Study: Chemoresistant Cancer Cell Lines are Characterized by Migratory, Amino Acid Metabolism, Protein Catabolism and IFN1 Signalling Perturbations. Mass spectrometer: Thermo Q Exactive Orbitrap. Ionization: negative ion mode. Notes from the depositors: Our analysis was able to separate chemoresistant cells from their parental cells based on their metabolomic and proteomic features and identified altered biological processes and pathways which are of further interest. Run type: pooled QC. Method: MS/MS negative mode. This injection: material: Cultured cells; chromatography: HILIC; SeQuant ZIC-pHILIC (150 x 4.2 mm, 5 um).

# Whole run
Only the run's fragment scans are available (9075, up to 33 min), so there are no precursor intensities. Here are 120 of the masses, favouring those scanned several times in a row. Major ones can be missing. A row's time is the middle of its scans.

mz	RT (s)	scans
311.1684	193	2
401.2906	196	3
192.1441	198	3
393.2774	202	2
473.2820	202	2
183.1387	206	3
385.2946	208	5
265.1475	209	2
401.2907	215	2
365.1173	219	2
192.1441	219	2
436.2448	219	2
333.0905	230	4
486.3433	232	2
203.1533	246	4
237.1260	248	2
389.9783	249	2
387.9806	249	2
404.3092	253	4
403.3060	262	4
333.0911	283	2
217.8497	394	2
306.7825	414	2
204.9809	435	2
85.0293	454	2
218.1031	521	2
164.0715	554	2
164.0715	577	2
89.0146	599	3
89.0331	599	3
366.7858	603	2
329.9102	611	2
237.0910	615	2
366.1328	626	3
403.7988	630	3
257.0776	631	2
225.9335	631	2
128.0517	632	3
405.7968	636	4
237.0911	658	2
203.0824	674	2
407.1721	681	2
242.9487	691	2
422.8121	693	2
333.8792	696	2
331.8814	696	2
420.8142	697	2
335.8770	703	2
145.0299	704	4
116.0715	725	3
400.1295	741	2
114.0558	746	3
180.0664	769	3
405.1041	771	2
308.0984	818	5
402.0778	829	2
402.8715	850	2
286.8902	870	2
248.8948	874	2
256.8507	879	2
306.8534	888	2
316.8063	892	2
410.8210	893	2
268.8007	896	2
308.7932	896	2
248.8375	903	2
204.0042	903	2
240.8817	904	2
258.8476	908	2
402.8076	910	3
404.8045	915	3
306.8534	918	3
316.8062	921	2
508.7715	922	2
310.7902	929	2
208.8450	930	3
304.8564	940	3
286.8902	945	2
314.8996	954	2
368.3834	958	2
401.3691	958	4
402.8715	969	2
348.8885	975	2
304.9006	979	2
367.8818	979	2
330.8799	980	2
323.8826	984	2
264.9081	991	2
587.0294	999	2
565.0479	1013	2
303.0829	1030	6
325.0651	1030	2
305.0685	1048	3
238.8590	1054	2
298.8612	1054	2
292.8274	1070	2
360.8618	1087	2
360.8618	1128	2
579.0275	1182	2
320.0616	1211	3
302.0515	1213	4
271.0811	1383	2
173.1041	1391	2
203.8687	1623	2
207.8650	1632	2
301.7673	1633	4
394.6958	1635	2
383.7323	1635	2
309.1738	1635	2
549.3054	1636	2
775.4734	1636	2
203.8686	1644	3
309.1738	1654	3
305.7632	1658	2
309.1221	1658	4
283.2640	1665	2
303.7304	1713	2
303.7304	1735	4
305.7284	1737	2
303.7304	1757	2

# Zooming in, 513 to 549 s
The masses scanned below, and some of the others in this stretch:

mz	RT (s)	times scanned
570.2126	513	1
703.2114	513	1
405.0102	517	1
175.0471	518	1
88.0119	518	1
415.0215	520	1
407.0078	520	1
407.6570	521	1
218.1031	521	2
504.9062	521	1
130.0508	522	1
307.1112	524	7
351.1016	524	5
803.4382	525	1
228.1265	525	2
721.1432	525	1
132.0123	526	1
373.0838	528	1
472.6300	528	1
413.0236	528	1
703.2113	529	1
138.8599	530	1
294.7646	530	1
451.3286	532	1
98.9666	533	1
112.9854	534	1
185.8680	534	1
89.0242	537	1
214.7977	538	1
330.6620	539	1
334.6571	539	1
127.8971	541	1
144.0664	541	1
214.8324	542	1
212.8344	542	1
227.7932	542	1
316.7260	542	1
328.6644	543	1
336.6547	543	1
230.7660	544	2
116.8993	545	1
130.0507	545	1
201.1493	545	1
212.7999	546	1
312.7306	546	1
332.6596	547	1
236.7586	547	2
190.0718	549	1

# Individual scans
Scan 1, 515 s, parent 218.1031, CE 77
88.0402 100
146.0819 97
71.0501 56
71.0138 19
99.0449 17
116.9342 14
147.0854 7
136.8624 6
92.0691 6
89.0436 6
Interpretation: [M-H]- of pantothenic acid (C9H17NO5); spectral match. CC(C)(CO)C(O)C(=O)NCCC(=O)O.
Assigned peaks:
- 71.0138 C3H3O2-
- 71.0501 C4H7O-
- 88.0402 C3H6NO2-
- 99.0449 C5H7O2-
- 146.0819 C6H12NO3- (C3H4O2 lost)

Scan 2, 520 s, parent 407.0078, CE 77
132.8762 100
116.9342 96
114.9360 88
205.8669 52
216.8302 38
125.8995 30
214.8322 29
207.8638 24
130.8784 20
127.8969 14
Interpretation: Reads as inorganic or metal-containing ion.

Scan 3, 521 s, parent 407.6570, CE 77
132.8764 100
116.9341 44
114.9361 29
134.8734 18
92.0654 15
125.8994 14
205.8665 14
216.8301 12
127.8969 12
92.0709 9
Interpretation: Reads as inorganic or metal-containing ion. The spectrum may be mixed.

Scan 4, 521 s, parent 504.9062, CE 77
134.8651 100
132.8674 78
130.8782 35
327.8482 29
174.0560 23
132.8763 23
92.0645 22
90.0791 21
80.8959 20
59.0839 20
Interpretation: Reads as inorganic or metal-containing ion.

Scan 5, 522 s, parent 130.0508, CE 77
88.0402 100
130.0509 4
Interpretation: Ion formula C5H8NO3-; adduct and structure open. Class: Carboxylic acids and derivatives.
Assigned peaks:
- 88.0402 C3H6NO2- (C2H2O lost)
- 130.0509 C5H8NO3- precursor

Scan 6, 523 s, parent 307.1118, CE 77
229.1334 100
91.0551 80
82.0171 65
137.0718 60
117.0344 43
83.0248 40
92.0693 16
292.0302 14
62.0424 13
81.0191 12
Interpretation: [M-H]- of C15H20N2O3S; best candidate, uncertain: benzylpenilloic acid, CC1(C)SC(CNC(=O)Cc2ccccc2)NC1C(=O)O.
Assigned peaks:
- 82.0171 C3H2N2O-•
- 83.0248 C3H3N2O-
- 91.0551 C7H7-
- 117.0344 C8H5O-
- 137.0718 C7H9N2O-
- 229.1334 C14H17N2O- (CH2O2S lost)
Ranked candidates for C15H20N2O3S [M-H]-:
- 0.56 benzylpenilloic acid, CC1(C)SC(CNC(=O)Cc2ccccc2)NC1C(=O)O
- 0.44 something else

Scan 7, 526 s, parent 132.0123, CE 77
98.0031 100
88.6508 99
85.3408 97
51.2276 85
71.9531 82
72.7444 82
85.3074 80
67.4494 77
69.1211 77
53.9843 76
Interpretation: Tentative composition C4H6NO2S-. Some main peaks are unassigned, so the spectrum may be mixed.

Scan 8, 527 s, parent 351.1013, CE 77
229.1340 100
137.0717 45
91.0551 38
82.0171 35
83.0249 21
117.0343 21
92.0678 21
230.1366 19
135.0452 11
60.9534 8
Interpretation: Likely formula C16H20N2O5S ([M-H]-, ion C16H19N2O5S-).
Assigned peaks:
- 82.0171 C3H2N2O-•
- 83.0249 C3H3N2O-
- 91.0551 C7H7-
- 117.0343 C8H5O-
- 135.0452 C8H7O2-
- 137.0717 C7H9N2O-
- 229.1340 C14H17N2O-
Ranked candidates for C16H20N2O5S [M-H]-:
- 0.43 Benzylpenicilloic acid, CC1(C)SC(C(NC(=O)Cc2ccccc2)C(=O)O)NC1C(=O)O
- 0.08 CC1(C)C(C(=O)O)N2C(=O)C(NC(=O)Cc3ccccc3)C2[SH]1O
- 0.05 CC(C)(S)C(NC=C(NC(=O)Cc1ccccc1)C(=O)O)C(=O)O
- 0.44 something else

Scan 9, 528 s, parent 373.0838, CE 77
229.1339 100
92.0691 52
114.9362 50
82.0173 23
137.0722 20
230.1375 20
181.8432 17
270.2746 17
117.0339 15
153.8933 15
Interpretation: Tentative composition C16H18N2NaO5S-. Another ion of the same compound would help confirm this. Some main peaks are unassigned, so the spectrum may be mixed.

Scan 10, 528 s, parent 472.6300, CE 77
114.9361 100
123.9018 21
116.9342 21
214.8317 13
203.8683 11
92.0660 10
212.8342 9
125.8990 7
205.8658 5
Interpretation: Reads as inorganic or metal-containing ion.

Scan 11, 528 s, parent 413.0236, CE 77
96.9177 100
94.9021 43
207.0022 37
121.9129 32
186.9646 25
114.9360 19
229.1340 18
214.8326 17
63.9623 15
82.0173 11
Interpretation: Reads as inorganic or metal-containing ion.

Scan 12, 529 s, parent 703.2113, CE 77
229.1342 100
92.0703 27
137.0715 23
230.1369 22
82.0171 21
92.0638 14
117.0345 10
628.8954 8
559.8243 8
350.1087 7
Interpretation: Tentative composition C32H39N4O10S2-. Another ion of the same compound would help confirm this.
Assigned peaks:
- 82.0171 C3H2N2O-•
- 92.0638 C7H8-•
- 117.0345 C8H5O-
- 137.0715 C7H9N2O-
- 229.1342 C14H17N2O-

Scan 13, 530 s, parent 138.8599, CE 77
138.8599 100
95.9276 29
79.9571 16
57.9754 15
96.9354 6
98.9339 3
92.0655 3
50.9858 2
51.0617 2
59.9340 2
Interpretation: Reads as inorganic or metal-containing ion.

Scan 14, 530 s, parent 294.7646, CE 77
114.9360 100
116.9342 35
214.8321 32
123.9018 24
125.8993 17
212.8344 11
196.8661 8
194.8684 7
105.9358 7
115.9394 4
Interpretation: Reads as inorganic or metal-containing ion.

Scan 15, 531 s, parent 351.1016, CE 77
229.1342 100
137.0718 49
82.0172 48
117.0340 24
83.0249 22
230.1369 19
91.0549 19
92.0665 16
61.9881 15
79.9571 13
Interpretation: Tentative composition C16H19N2O5S-.
Assigned peaks:
- 82.0172 C3H2N2O-•
- 83.0249 C3H3N2O-
- 91.0549 C7H7-
- 117.0340 C8H5O-
- 137.0718 C7H9N2O-
- 229.1342 C14H17N2O-

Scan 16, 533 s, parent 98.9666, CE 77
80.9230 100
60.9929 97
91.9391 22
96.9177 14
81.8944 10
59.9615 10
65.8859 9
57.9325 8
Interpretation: Reads as inorganic or metal-containing ion.

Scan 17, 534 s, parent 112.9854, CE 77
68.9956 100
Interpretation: [M-H]- of C2HF3O2; best candidate, uncertain: Trifluoroacetic acid, O=C(O)C(F)(F)F.
Assigned peaks:
- 68.9956 CF3- (CO2 lost)
Ranked candidates for C2HF3O2 [M-H]-:
- 0.62 Trifluoroacetic acid, O=C(O)C(F)(F)F
- 0.07 2,2-difluoro-2-hydroxyacetyl fluoride, O=C(F)C(O)(F)F
- 0.04 3,3,4-trifluorodioxetane, FC1OOC1(F)F
- 0.27 something else

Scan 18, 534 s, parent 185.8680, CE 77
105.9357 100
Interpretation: Reads as inorganic or metal-containing ion.

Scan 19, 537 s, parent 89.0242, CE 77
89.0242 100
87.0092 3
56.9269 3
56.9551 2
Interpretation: Likely formula C3H6O3 ([M-H]-, ion C3H5O3-).

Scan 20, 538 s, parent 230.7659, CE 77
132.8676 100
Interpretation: Reads as inorganic or metal-containing ion.

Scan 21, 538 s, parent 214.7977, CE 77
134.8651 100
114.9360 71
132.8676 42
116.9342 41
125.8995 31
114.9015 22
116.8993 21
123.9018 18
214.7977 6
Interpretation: Reads as inorganic or metal-containing ion. The spectrum may be mixed.

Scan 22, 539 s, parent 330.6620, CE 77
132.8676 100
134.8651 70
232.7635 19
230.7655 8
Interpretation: Reads as inorganic or metal-containing ion.

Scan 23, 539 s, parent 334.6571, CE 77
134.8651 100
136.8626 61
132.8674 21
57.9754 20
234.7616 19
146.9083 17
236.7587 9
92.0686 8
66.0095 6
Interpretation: Reads as inorganic or metal-containing ion.

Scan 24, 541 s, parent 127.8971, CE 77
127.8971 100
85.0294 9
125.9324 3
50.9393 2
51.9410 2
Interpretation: Reads as inorganic or metal-containing ion.

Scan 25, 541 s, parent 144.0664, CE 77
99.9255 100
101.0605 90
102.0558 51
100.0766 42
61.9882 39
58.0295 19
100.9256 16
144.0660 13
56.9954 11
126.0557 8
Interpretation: Ion formula C6H10NO3-; adduct and structure open.
Assigned peaks:
- 58.0295 C2H4NO- (C4H6O2 lost)
- 100.0766 C5H10NO- (CO2 lost)
- 101.0605 C5H9O2- (HNCO lost)
- 102.0558 C4H8NO2- (C2H2O lost)
- 126.0557 C6H8NO2- (H2O lost)
- 144.0660 C6H10NO3- precursor

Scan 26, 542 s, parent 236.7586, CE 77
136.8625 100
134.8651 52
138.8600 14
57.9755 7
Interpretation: Reads as inorganic or metal-containing ion.

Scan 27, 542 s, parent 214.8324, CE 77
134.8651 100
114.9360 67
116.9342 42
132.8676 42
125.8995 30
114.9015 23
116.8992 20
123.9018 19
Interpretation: Reads as inorganic or metal-containing ion.

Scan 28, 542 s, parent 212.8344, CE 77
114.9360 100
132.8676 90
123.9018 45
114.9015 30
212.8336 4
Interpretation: Reads as inorganic or metal-containing ion.

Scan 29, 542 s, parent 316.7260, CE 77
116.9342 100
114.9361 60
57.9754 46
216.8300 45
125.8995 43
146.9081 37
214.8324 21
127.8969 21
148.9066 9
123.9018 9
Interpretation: Reads as inorganic or metal-containing ion.

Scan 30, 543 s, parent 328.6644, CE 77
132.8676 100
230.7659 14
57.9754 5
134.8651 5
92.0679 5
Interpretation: Reads as inorganic or metal-containing ion.

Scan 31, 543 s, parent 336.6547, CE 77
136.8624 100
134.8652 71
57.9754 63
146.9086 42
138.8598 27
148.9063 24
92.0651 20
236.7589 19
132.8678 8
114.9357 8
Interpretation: Reads as inorganic or metal-containing ion.

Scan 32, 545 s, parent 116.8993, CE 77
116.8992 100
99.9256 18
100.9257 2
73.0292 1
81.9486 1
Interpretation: Reads as inorganic or metal-containing ion.

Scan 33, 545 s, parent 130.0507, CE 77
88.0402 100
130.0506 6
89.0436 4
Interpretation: Ion formula C5H8NO3-; adduct and structure open. Class: Carboxylic acids and derivatives.
Assigned peaks:
- 88.0402 C3H6NO2- (C2H2O lost)
- 130.0506 C5H8NO3- precursor

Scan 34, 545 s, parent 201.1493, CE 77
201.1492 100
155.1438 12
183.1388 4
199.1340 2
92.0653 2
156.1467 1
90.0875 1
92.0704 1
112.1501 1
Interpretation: Ion formula C11H21O3-; adduct and structure open.
Assigned peaks:
- 155.1438 C10H19O- (CH2O2 lost)
- 183.1388 C11H19O2- (H2O lost)
- 201.1492 C11H21O3- precursor

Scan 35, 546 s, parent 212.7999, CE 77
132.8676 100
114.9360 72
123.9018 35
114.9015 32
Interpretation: Reads as inorganic or metal-containing ion. The spectrum may be mixed.

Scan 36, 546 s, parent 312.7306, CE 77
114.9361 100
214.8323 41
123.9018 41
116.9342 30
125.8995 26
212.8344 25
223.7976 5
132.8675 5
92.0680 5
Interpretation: Reads as inorganic or metal-containing ion.

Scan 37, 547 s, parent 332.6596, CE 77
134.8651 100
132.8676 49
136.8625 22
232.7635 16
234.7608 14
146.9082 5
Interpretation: Reads as inorganic or metal-containing ion.

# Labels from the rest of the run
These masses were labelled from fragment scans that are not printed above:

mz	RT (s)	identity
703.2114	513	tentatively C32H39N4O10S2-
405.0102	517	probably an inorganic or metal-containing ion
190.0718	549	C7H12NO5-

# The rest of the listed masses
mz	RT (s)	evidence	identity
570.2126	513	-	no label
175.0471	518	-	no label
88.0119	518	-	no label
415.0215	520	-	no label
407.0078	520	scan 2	probably an inorganic or metal-containing ion
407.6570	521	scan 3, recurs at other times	probably an inorganic or metal-containing ion (perhaps background, or a peak's tail)
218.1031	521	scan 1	putatively pantothenic acid, C9H17NO5 [M-H]-
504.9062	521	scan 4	probably an inorganic or metal-containing ion
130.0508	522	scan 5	C5H8NO3-
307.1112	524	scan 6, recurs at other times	tentatively benzylpenilloic acid, C15H20N2O3S [M-H]- (perhaps background, or a peak's tail)
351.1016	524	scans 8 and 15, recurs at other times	probably C16H20N2O5S [M-H]- (perhaps background, or a peak's tail)
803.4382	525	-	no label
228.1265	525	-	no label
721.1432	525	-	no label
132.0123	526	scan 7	tentatively C4H6NO2S- (the spectrum may be mixed)
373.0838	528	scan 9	tentatively C16H18N2NaO5S- (the spectrum may be mixed)
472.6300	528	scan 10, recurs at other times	probably an inorganic or metal-containing ion (perhaps background, or a peak's tail)
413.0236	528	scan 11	probably an inorganic or metal-containing ion
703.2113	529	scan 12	tentatively C32H39N4O10S2-
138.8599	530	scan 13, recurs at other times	probably an inorganic or metal-containing ion (perhaps background, or a peak's tail)
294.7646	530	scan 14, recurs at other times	probably an inorganic or metal-containing ion (perhaps background, or a peak's tail)
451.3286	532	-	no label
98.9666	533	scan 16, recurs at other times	probably an inorganic or metal-containing ion (perhaps background, or a peak's tail)
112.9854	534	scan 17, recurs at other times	tentatively Trifluoroacetic acid, C2HF3O2 [M-H]-, usually a lab contaminant (perhaps background, or a peak's tail)
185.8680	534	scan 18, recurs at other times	probably an inorganic or metal-containing ion (perhaps background, or a peak's tail)
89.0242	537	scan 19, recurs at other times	probably C3H6O3 [M-H]- (perhaps background, or a peak's tail)
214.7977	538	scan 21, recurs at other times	probably an inorganic or metal-containing ion (perhaps background, or a peak's tail)
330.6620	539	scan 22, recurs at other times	probably an inorganic or metal-containing ion (perhaps background, or a peak's tail)
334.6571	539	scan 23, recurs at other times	probably an inorganic or metal-containing ion (perhaps background, or a peak's tail)
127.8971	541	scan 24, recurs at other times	probably an inorganic or metal-containing ion (perhaps background, or a peak's tail)
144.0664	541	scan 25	C6H10NO3-
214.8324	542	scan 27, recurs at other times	probably an inorganic or metal-containing ion (perhaps background, or a peak's tail)
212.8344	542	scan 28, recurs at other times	probably an inorganic or metal-containing ion (perhaps background, or a peak's tail)
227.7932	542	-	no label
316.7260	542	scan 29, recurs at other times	probably an inorganic or metal-containing ion (perhaps background, or a peak's tail)
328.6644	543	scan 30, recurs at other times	probably an inorganic or metal-containing ion (perhaps background, or a peak's tail)
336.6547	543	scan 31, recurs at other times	probably an inorganic or metal-containing ion (perhaps background, or a peak's tail)
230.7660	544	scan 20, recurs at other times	probably an inorganic or metal-containing ion (perhaps background, or a peak's tail)
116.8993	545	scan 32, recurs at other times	probably an inorganic or metal-containing ion (perhaps background, or a peak's tail)
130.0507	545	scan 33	C5H8NO3-
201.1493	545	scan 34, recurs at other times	C11H21O3- (perhaps background, or a peak's tail)
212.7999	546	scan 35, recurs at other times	probably an inorganic or metal-containing ion (perhaps background, or a peak's tail)
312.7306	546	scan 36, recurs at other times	probably an inorganic or metal-containing ion (perhaps background, or a peak's tail)
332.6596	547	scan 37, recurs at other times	probably an inorganic or metal-containing ion (perhaps background, or a peak's tail)
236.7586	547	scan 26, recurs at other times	probably an inorganic or metal-containing ion (perhaps background, or a peak's tail)